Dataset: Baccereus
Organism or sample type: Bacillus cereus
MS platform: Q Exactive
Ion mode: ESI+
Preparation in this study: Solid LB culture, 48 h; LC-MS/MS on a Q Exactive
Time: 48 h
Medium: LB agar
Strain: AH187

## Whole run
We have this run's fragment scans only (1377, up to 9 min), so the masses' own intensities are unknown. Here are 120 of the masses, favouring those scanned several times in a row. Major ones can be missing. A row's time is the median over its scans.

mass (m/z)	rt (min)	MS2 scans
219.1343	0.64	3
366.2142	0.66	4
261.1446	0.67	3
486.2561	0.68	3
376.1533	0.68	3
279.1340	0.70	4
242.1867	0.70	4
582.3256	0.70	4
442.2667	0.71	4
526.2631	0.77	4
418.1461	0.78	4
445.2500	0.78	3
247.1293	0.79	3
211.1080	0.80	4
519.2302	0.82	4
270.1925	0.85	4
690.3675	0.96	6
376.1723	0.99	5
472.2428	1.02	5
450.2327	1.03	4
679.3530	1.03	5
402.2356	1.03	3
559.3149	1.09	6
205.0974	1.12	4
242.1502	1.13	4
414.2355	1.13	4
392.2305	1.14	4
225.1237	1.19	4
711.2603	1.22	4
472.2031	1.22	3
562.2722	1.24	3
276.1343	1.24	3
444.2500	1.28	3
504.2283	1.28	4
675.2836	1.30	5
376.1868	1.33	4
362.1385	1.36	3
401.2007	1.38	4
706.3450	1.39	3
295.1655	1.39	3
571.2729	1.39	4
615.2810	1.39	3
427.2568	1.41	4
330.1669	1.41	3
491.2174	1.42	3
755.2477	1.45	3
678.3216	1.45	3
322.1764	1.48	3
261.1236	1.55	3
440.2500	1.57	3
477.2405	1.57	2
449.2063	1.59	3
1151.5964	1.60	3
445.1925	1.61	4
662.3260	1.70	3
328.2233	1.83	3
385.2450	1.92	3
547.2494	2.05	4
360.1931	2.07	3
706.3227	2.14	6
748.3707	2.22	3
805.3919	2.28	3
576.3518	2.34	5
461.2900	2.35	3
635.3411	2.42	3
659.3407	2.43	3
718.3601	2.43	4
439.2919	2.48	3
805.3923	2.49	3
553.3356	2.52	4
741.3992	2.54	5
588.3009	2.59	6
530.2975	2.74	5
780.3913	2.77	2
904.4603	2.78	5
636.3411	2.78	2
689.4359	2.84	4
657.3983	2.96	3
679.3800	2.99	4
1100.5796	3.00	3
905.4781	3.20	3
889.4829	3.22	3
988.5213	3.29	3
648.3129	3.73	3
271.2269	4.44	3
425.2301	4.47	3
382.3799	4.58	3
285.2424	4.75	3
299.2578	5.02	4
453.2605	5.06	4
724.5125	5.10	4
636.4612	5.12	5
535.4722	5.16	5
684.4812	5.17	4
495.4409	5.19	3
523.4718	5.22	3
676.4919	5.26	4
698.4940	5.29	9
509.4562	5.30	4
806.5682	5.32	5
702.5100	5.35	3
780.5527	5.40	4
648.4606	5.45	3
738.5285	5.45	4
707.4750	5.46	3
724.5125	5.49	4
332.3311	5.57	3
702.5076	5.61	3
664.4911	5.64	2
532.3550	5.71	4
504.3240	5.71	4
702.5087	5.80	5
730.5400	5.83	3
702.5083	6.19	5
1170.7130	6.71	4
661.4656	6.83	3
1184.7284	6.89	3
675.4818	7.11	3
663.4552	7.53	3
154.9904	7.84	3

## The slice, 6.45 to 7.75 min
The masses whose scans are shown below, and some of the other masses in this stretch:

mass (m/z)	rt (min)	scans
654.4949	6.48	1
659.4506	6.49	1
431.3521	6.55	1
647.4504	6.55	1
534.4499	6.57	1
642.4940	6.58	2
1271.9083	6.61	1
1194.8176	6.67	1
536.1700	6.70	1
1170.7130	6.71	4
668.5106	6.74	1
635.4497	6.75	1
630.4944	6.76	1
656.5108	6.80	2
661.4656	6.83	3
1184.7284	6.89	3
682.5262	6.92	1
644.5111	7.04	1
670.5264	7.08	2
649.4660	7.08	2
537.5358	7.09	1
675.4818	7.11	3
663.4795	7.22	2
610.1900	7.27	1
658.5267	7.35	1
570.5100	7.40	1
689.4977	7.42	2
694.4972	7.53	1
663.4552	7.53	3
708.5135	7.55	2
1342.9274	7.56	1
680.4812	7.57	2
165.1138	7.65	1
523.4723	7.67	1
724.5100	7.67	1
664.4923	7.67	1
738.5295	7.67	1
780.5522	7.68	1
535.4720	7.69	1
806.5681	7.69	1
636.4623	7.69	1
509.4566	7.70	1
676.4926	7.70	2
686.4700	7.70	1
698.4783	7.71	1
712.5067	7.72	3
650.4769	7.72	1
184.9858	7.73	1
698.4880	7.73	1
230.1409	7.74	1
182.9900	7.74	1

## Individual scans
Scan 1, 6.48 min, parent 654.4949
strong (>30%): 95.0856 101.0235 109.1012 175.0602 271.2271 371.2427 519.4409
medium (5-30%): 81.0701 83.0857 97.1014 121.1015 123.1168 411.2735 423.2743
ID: Tentative composition C37H68NO8+.
Fragment ions:
m/z 81.0701 C6H9+
m/z 83.0857 C6H11+
m/z 95.0856 C7H11+
m/z 97.1014 C7H13+
m/z 101.0235 C4H5O3+
m/z 109.1012 C8H13+
m/z 121.1015 C9H13+
m/z 123.1168 C9H15+
m/z 175.0602 C7H11O5+
m/z 271.2271 C16H31O3+
m/z 371.2427 C20H35O6+
m/z 411.2735 C23H39O6+
m/z 423.2743 C24H39O6+
m/z 519.4409 C33H59O4+

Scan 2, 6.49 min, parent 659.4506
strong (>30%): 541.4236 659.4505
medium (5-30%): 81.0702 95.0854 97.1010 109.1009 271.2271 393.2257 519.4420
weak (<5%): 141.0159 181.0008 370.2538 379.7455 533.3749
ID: Tentative composition C37H64NaO8+.
Fragment ions:
m/z 81.0702 C6H9+
m/z 95.0854 C7H11+
m/z 97.1010 C7H13+
m/z 109.1009 C8H13+
m/z 141.0159 C4H6NaO4+
m/z 271.2271 C16H31O3+
m/z 519.4420 C33H59O4+
m/z 659.4505 C37H64NaO8+ precursor

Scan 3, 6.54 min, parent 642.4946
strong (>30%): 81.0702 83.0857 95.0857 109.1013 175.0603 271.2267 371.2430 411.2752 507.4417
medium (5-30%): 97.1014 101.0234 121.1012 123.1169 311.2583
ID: Ion C36H68NO8+, likely [M+NH4]+ of C36H64O8; structure open.
Fragment ions:
m/z 81.0702 C6H9+
m/z 83.0857 C6H11+
m/z 95.0857 C7H11+
m/z 97.1014 C7H13+
m/z 101.0234 C4H5O3+
m/z 109.1013 C8H13+
m/z 121.1012 C9H13+
m/z 123.1169 C9H15+
m/z 175.0603 C7H11O5+
m/z 271.2267 C16H31O3+
m/z 311.2583 C19H35O3+
m/z 371.2430 C20H35O6+
m/z 411.2752 C23H39O6+
m/z 507.4417 C32H59O4+

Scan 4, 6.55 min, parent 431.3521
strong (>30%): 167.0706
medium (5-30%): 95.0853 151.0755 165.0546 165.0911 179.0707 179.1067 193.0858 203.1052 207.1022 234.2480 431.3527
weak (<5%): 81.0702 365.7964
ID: Tentative composition C28H47O3+. This scan alone may not settle the call.
Fragment ions:
m/z 81.0702 C6H9+
m/z 95.0853 C7H11+
m/z 151.0755 C9H11O2+
m/z 165.0546 C9H9O3+
m/z 165.0911 C10H13O2+
m/z 167.0706 C9H11O3+
m/z 179.0707 C10H11O3+
m/z 179.1067 C11H15O2+
m/z 193.0858 C11H13O3+
m/z 207.1022 C12H15O3+
m/z 431.3527 C28H47O3+ precursor
Candidates for C28H46O3 [M+H]+, with the chance of each:
7% CC1=C(C)C2=C(CCC(C)(CCCC(C)CCCC(C)CCCC(C)C)O2)C(=O)C1=O
4% CC(=CCC1=C(O)C(C)=C(C)C(=O)C1=O)CCCC(C)CCCC(C)CCCC(C)C
3% Cc1c(O)cc2c(c1C)OC(C)(CCCC(C)CCCC(C)CCCC(C)C)CC2=O
86% something else

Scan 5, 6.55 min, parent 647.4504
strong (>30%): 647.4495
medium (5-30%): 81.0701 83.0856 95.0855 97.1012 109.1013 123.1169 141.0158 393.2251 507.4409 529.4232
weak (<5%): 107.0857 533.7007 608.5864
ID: Elutes with scan 3, and the two masses fit one molecule, C36H64O8, as [M+NH4]+ there and [M+Na]+ here. The ion is then C36H64NaO8+.
Fragment ions:
m/z 81.0701 C6H9+
m/z 83.0856 C6H11+
m/z 95.0855 C7H11+
m/z 97.1012 C7H13+
m/z 107.0857 C8H11+
m/z 109.1013 C8H13+
m/z 123.1169 C9H15+
m/z 141.0158 C4H6NaO4+
m/z 393.2251 C20H34NaO6+
m/z 647.4495 C36H64NaO8+ precursor

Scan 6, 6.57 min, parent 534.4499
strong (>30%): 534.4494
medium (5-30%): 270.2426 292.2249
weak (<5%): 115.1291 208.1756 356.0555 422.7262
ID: Ion C31H61NNaO4+, likely [M+Na]+ of C31H61NO4; structure open. Another ion of the same compound would help confirm this.
Fragment ions:
m/z 270.2426 C16H32NO2+
m/z 292.2249 C16H31NNaO2+
m/z 534.4494 C31H61NNaO4+ precursor

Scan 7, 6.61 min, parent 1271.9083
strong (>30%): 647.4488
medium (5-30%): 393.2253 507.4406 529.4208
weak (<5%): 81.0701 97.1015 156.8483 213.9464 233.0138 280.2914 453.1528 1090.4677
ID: Comes out with scan 3, and the two masses fit one molecule, C36H64O8, as [M+NH4]+ there and [2M+Na]+ here. That would make the ion C72H128NaO16+.

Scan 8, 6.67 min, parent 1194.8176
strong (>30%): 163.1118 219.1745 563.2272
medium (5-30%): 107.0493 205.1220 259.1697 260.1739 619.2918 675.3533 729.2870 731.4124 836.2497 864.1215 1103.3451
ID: [M+NH4]+ of C73H108O12, probably Antioxidant 1010, CC(C)(C)c1cc(CCC(=O)OCC(COC(=O)CCc2cc(C(C)(C)C)c(O)c(C(C)(C)C)c2)(COC(=O)CCc2cc(C(C)(C)C)c(O)c(C(C)(C)C)c2)COC(=O)CCc2cc(C(C)(C)C)c(O)c(C(C)(C)C)c2)cc(C(C)(C)C)c1O.
Fragment ions:
m/z 107.0493 C7H7O+ hydroxybenzyl
m/z 163.1118 C11H15O+
m/z 205.1220 C13H17O2+
m/z 219.1745 C15H23O+
m/z 259.1697 C17H23O2+
m/z 675.3533 C40H51O9+
m/z 731.4124 C44H59O9+
Candidates for C73H108O12 [M+NH4]+, with the chance of each:
83% Antioxidant 1010, CC(C)(C)c1cc(CCC(=O)OCC(COC(=O)CCc2cc(C(C)(C)C)c(O)c(C(C)(C)C)c2)(COC(=O)CCc2cc(C(C)(C)C)c(O)c(C(C)(C)C)c2)COC(=O)CCc2cc(C(C)(C)C)c(O)c(C(C)(C)C)c2)cc(C(C)(C)C)c1O
17% something else

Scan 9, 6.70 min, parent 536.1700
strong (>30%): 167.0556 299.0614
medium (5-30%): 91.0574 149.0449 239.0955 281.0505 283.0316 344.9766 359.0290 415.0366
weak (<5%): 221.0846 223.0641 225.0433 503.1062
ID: Likely siloxane background ion.

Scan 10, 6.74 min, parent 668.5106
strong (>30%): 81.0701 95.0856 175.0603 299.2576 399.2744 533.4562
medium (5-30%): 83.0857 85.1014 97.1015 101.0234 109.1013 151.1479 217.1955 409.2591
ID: Tentative composition C38H70NO8+.
Fragment ions:
m/z 81.0701 C6H9+
m/z 83.0857 C6H11+
m/z 85.1014 C6H13+
m/z 95.0856 C7H11+
m/z 97.1015 C7H13+
m/z 101.0234 C4H5O3+
m/z 109.1013 C8H13+
m/z 151.1479 C11H19+
m/z 175.0603 C7H11O5+
m/z 217.1955 C16H25+
m/z 299.2576 C18H35O3+
m/z 399.2744 C22H39O6+
m/z 409.2591 C23H37O6+
m/z 533.4562 C34H61O4+

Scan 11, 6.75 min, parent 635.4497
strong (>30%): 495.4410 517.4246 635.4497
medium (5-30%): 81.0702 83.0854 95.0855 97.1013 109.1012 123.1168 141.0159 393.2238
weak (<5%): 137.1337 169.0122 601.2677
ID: Tentative composition C35H64NaO8+.
Fragment ions:
m/z 81.0702 C6H9+
m/z 83.0854 C6H11+
m/z 95.0855 C7H11+
m/z 97.1013 C7H13+
m/z 109.1012 C8H13+
m/z 123.1168 C9H15+
m/z 141.0159 C4H6NaO4+
m/z 393.2238 C20H34NaO6+
m/z 495.4410 C31H59O4+
m/z 635.4497 C35H64NaO8+ precursor

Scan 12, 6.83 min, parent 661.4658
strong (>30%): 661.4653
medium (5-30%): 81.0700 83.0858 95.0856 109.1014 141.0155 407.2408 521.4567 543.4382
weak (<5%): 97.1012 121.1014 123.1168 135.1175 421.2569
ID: Tentative composition C37H66NaO8+.
Fragment ions:
m/z 81.0700 C6H9+
m/z 83.0858 C6H11+
m/z 95.0856 C7H11+
m/z 97.1012 C7H13+
m/z 109.1014 C8H13+
m/z 121.1014 C9H13+
m/z 123.1168 C9H15+
m/z 135.1175 C10H15+
m/z 141.0155 C4H6NaO4+
m/z 407.2408 C21H36NaO6+
m/z 543.4382 C33H60NaO4+
m/z 661.4653 C37H66NaO8+ precursor

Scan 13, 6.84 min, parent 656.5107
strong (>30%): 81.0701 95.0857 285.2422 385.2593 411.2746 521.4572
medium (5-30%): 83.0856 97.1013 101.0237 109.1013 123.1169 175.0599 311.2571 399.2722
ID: Ion C37H70NO8+, likely [M+NH4]+ of C37H66O8; structure open. Class: Glycerolipids.
Fragment ions:
m/z 81.0701 C6H9+
m/z 83.0856 C6H11+
m/z 95.0857 C7H11+
m/z 97.1013 C7H13+
m/z 101.0237 C4H5O3+
m/z 109.1013 C8H13+
m/z 123.1169 C9H15+
m/z 175.0599 C7H11O5+
m/z 285.2422 C17H33O3+
m/z 311.2571 C19H35O3+
m/z 385.2593 C21H37O6+
m/z 411.2746 C23H39O6+
m/z 521.4572 C33H61O4+

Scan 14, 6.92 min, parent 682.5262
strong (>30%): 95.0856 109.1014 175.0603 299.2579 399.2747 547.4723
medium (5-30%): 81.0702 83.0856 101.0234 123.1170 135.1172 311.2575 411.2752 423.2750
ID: Tentative composition C39H72NO8+.
Fragment ions:
m/z 81.0702 C6H9+
m/z 83.0856 C6H11+
m/z 95.0856 C7H11+
m/z 101.0234 C4H5O3+
m/z 109.1014 C8H13+
m/z 123.1170 C9H15+
m/z 135.1172 C10H15+
m/z 175.0603 C7H11O5+
m/z 299.2579 C18H35O3+
m/z 311.2575 C19H35O3+
m/z 399.2747 C22H39O6+
m/z 411.2752 C23H39O6+
m/z 423.2750 C24H39O6+
m/z 547.4723 C35H63O4+

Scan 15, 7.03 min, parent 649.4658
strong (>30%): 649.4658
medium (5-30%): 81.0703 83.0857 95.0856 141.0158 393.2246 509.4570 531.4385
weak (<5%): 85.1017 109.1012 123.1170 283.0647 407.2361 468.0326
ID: Tentative composition C36H66NaO8+.
Fragment ions:
m/z 81.0703 C6H9+
m/z 83.0857 C6H11+
m/z 85.1017 C6H13+
m/z 95.0856 C7H11+
m/z 109.1012 C8H13+
m/z 123.1170 C9H15+
m/z 141.0158 C4H6NaO4+
m/z 393.2246 C20H34NaO6+
m/z 509.4570 C32H61O4+
m/z 531.4385 C32H60NaO4+
m/z 649.4658 C36H66NaO8+ precursor

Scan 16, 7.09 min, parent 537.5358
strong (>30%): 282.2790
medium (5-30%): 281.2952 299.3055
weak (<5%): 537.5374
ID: Likely N-[2-(hexadecanoylamino)ethyl]hexadecanamide, CCCCCCCCCCCCCCCC(=O)NCCNC(=O)CCCCCCCCCCCCCCC or a close isomer (C34H68N2O2, [M+H]+). Class: Fatty Acyls.
Fragment ions:
m/z 281.2952 C18H37N2+
m/z 282.2790 C18H36NO+
m/z 299.3055 C18H39N2O+
m/z 537.5374 C34H69N2O2+ precursor

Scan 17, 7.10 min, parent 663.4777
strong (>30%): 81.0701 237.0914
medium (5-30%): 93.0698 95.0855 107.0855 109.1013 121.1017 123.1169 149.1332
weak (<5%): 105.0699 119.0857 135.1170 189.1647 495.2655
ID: Tentative formulas, best first: C46H63O3+, score 0.53. If right, neutral C46H62O3, [M+H]+. If C46H63O3+: assigned ions: 237.0914 C16H13O2+, 149.1332 C11H17+, 135.1170 C10H15+, 123.1169 C9H15+, 121.1017 C9H13+, 119.0857 C9H11+, 109.1013 C8H13+, 107.0855 C8H11+, 105.0699 C8H9+, 95.0855 C7H11+, 93.0698 C7H9+, 81.0701 C6H9+. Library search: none.

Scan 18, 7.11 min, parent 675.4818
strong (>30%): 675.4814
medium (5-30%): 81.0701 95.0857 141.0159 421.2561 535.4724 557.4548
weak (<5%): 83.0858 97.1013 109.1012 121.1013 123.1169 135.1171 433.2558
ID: Tentative composition C38H68NaO8+.
Fragment ions:
m/z 81.0701 C6H9+
m/z 83.0858 C6H11+
m/z 95.0857 C7H11+
m/z 97.1013 C7H13+
m/z 109.1012 C8H13+
m/z 121.1013 C9H13+
m/z 123.1169 C9H15+
m/z 135.1171 C10H15+
m/z 141.0159 C4H6NaO4+
m/z 421.2561 C22H38NaO6+
m/z 433.2558 C23H38NaO6+
m/z 675.4814 C38H68NaO8+ precursor

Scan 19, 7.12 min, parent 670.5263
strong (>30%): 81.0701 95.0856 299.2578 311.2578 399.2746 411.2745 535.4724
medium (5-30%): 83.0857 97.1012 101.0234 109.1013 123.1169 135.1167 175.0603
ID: Ion C38H72NO8+, likely [M+NH4]+ of C38H68O8; structure open.
Fragment ions:
m/z 81.0701 C6H9+
m/z 83.0857 C6H11+
m/z 95.0856 C7H11+
m/z 97.1012 C7H13+
m/z 101.0234 C4H5O3+
m/z 109.1013 C8H13+
m/z 123.1169 C9H15+
m/z 135.1167 C10H15+
m/z 175.0603 C7H11O5+
m/z 299.2578 C18H35O3+
m/z 311.2578 C19H35O3+
m/z 399.2746 C22H39O6+
m/z 411.2745 C23H39O6+
m/z 535.4724 C34H63O4+

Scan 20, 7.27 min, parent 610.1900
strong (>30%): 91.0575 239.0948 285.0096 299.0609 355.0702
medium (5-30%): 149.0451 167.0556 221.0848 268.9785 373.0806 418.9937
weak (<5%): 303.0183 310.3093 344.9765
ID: Likely siloxane background ion.

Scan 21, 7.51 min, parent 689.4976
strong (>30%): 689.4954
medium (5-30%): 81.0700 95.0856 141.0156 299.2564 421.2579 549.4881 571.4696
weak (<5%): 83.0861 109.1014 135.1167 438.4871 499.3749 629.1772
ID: Tentative composition C39H70NaO8+.
Fragment ions:
m/z 81.0700 C6H9+
m/z 83.0861 C6H11+
m/z 95.0856 C7H11+
m/z 109.1014 C8H13+
m/z 135.1167 C10H15+
m/z 141.0156 C4H6NaO4+
m/z 499.3749 C30H52NaO4+
m/z 571.4696 C35H64NaO4+
m/z 689.4954 C39H70NaO8+ precursor

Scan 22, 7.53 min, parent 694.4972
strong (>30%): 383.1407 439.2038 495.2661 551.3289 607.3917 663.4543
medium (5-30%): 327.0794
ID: Neutral losses: CH5N to 663.4543. Tentative formulas, best first: C43H69NO4P+, score 0.14. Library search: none.

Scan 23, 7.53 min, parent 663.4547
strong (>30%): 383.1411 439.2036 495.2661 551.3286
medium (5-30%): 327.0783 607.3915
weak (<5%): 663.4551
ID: [M+H]+ of C42H63O4P, probably Tris(2,4-di-tert-butylphenyl)phosphate, CC(C)(C)c1ccc(OP(=O)(Oc2ccc(C(C)(C)C)cc2C(C)(C)C)Oc2ccc(C(C)(C)C)cc2C(C)(C)C)c(C(C)(C)C)c1. Class: Organic phosphoric acids and derivatives.
Fragment ions:
m/z 327.0783 C18H16O4P+
m/z 383.1411 C22H24O4P+
m/z 439.2036 C26H32O4P+
m/z 495.2661 C30H40O4P+
m/z 551.3286 C34H48O4P+
m/z 607.3915 C38H56O4P+ loss of C4H8
m/z 663.4551 C42H64O4P+ precursor
Candidates for C42H63O4P [M+H]+, with the chance of each:
77% Tris(2,4-di-tert-butylphenyl)phosphate, CC(C)(C)c1ccc(OP(=O)(Oc2ccc(C(C)(C)C)cc2C(C)(C)C)Oc2ccc(C(C)(C)C)cc2C(C)(C)C)c(C(C)(C)C)c1
4% tris(3,5-ditert-butylphenyl) phosphate, CC(C)(C)c1cc(OP(=O)(Oc2cc(C(C)(C)C)cc(C(C)(C)C)c2)Oc2cc(C(C)(C)C)cc(C(C)(C)C)c2)cc(C(C)(C)C)c1
19% something else

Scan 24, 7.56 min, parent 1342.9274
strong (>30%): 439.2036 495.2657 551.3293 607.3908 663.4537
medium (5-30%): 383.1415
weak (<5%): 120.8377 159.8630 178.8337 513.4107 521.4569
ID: Appears at about the same time as scan 23, and together they fit one molecule, C42H63O4P, as [M+H]+ there and [2M+NH4]+ here. The ion is then C84H130NO8P2+.

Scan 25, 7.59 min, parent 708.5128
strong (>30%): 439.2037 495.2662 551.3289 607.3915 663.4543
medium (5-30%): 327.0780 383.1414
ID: Neutral losses: C2H7N to 663.4543. Tentative formulas, best first: C44H71NO4P+, score 0.11. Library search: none.

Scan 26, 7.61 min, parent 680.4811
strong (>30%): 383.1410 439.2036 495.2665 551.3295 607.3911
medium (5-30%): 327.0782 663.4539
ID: Comes out with scan 23, and the two masses fit one molecule, C42H63O4P, as [M+H]+ there and [M+NH4]+ here. [M+NH4]+ of C42H63O4P, probably Tris(2,4-di-tert-butylphenyl)phosphate, CC(C)(C)c1ccc(OP(=O)(Oc2ccc(C(C)(C)C)cc2C(C)(C)C)Oc2ccc(C(C)(C)C)cc2C(C)(C)C)c(C(C)(C)C)c1. Class: Organic phosphoric acids and derivatives.
Fragment ions:
m/z 327.0782 C18H16O4P+
m/z 383.1410 C22H24O4P+
m/z 439.2036 C26H32O4P+
m/z 495.2665 C30H40O4P+
m/z 551.3295 C34H48O4P+
m/z 607.3911 C38H56O4P+ loss of C4H11N
m/z 663.4539 C42H64O4P+ loss of NH3
Candidates for C42H63O4P [M+NH4]+, with the chance of each:
84% Tris(2,4-di-tert-butylphenyl)phosphate, CC(C)(C)c1ccc(OP(=O)(Oc2ccc(C(C)(C)C)cc2C(C)(C)C)Oc2ccc(C(C)(C)C)cc2C(C)(C)C)c(C(C)(C)C)c1
16% something else

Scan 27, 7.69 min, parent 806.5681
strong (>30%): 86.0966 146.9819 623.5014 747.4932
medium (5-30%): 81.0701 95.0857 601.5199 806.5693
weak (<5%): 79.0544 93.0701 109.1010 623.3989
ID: Ion C44H82NNaO8P+, likely [M+Na]+ of C44H82NO8P; structure open.
Fragment ions:
m/z 81.0701 C6H9+
m/z 86.0966 C5H12N+
m/z 93.0701 C7H9+
m/z 95.0857 C7H11+
m/z 146.9819 C2H5NaO4P+
m/z 601.5199 C39H69O4+
m/z 747.4932 C41H73NaO8P+ loss of C3H9N
m/z 806.5693 C44H82NNaO8P+ precursor

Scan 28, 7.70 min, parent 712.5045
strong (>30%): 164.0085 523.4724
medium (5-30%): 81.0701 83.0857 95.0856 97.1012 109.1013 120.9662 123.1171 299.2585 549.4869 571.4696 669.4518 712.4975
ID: Low-mass fragments fit 123.1171 C9H15+, 109.1013 C8H13+, 97.1012 C7H13+, 95.0856 C7H11+, 83.0857 C6H11+, 81.0701 C6H9+. Formula: undetermined. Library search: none.

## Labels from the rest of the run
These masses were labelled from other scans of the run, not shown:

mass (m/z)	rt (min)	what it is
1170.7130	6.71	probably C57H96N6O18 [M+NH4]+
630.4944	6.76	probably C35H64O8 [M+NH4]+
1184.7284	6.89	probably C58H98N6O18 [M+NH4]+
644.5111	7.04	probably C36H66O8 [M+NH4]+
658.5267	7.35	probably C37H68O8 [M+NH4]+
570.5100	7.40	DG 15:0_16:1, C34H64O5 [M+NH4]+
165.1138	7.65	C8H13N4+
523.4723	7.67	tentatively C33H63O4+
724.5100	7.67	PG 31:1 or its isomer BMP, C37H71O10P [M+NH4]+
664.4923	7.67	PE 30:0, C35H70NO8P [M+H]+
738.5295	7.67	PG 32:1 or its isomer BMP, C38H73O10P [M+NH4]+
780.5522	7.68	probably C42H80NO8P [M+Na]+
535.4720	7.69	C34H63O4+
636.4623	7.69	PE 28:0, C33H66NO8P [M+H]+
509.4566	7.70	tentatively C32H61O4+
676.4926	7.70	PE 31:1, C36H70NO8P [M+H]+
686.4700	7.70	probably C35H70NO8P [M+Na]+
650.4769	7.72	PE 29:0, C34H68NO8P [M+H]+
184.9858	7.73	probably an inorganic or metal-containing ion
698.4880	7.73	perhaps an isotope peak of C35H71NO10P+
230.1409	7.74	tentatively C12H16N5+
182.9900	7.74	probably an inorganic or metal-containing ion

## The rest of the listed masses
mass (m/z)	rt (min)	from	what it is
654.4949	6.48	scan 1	tentatively C37H68NO8+
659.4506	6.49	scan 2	tentatively C37H64NaO8+
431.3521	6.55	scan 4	tentatively C28H47O3+
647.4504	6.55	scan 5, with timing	probably [M+Na]+ of the molecule that gives 642.4940 (C36H64O8)
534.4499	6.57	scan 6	probably C31H61NO4 [M+Na]+
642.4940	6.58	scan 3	probably C36H64O8 [M+NH4]+
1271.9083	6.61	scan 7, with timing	probably [2M+Na]+ of the molecule that gives 642.4940 (C36H64O8)
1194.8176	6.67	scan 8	likely Antioxidant 1010, C73H108O12 [M+NH4]+, usually a lab contaminant
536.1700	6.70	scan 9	probably a siloxane background ion
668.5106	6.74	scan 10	tentatively C38H70NO8+
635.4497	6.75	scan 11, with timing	probably [M+Na]+ of the molecule that gives 630.4944 (C35H64O8)
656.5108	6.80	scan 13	probably C37H66O8 [M+NH4]+
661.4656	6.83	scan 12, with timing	probably [M+Na]+ of the molecule that gives 656.5108 (C37H66O8)
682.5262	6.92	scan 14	tentatively C39H72NO8+
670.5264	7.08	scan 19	probably C38H68O8 [M+NH4]+
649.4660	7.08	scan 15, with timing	probably [M+Na]+ of the molecule that gives 644.5111 (C36H66O8)
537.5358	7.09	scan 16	likely N-[2-(hexadecanoylamino)ethyl]hexadecanamide or an isomer, C34H68N2O2 [M+H]+, usually a lab contaminant
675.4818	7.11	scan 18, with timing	probably [M+Na]+ of the molecule that gives 670.5264 (C38H68O8)
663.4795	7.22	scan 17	not assigned
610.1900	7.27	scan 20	probably a siloxane background ion
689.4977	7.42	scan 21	tentatively C39H70NaO8+
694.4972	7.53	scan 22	not assigned
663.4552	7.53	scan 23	likely Tris(2,4-di-tert-butylphenyl)phosphate, C42H63O4P [M+H]+, usually a lab contaminant
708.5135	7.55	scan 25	not assigned
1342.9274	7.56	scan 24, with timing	probably [2M+NH4]+ of the molecule that gives 663.4552 (likely Tris(2,4-di-tert-butylphenyl)phosphate), usually a lab contaminant
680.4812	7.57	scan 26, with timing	probably [M+NH4]+ of the molecule that gives 663.4552 (likely Tris(2,4-di-tert-butylphenyl)phosphate), usually a lab contaminant
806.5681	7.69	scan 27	probably C44H82NO8P [M+Na]+
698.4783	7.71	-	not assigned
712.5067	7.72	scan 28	not assigned

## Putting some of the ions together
- At 6.58 min, 3 masses probably come from one molecule, C36H64O8: 642.4940 [M+NH4]+, 647.4504 [M+Na]+ and 1271.9083 [2M+Na]+.
- At 6.76 min, 2 masses probably come from one molecule, C35H64O8: 630.4944 [M+NH4]+ and 635.4497 [M+Na]+.
- At 6.80 min, 2 masses probably come from one molecule, C37H66O8: 656.5108 [M+NH4]+ and 661.4656 [M+Na]+.
- At 7.04 min, 2 masses probably come from one molecule, C36H66O8: 644.5111 [M+NH4]+ and 649.4660 [M+Na]+.
- At 7.08 min, 2 masses probably come from one molecule, C38H68O8: 670.5264 [M+NH4]+ and 675.4818 [M+Na]+.
- At 7.53 min, 3 masses probably come from one molecule, likely Tris(2,4-di-tert-butylphenyl)phosphate (C42H63O4P), usually a lab contaminant: 663.4552 [M+H]+, 680.4812 [M+NH4]+ and 1342.9274 [2M+NH4]+.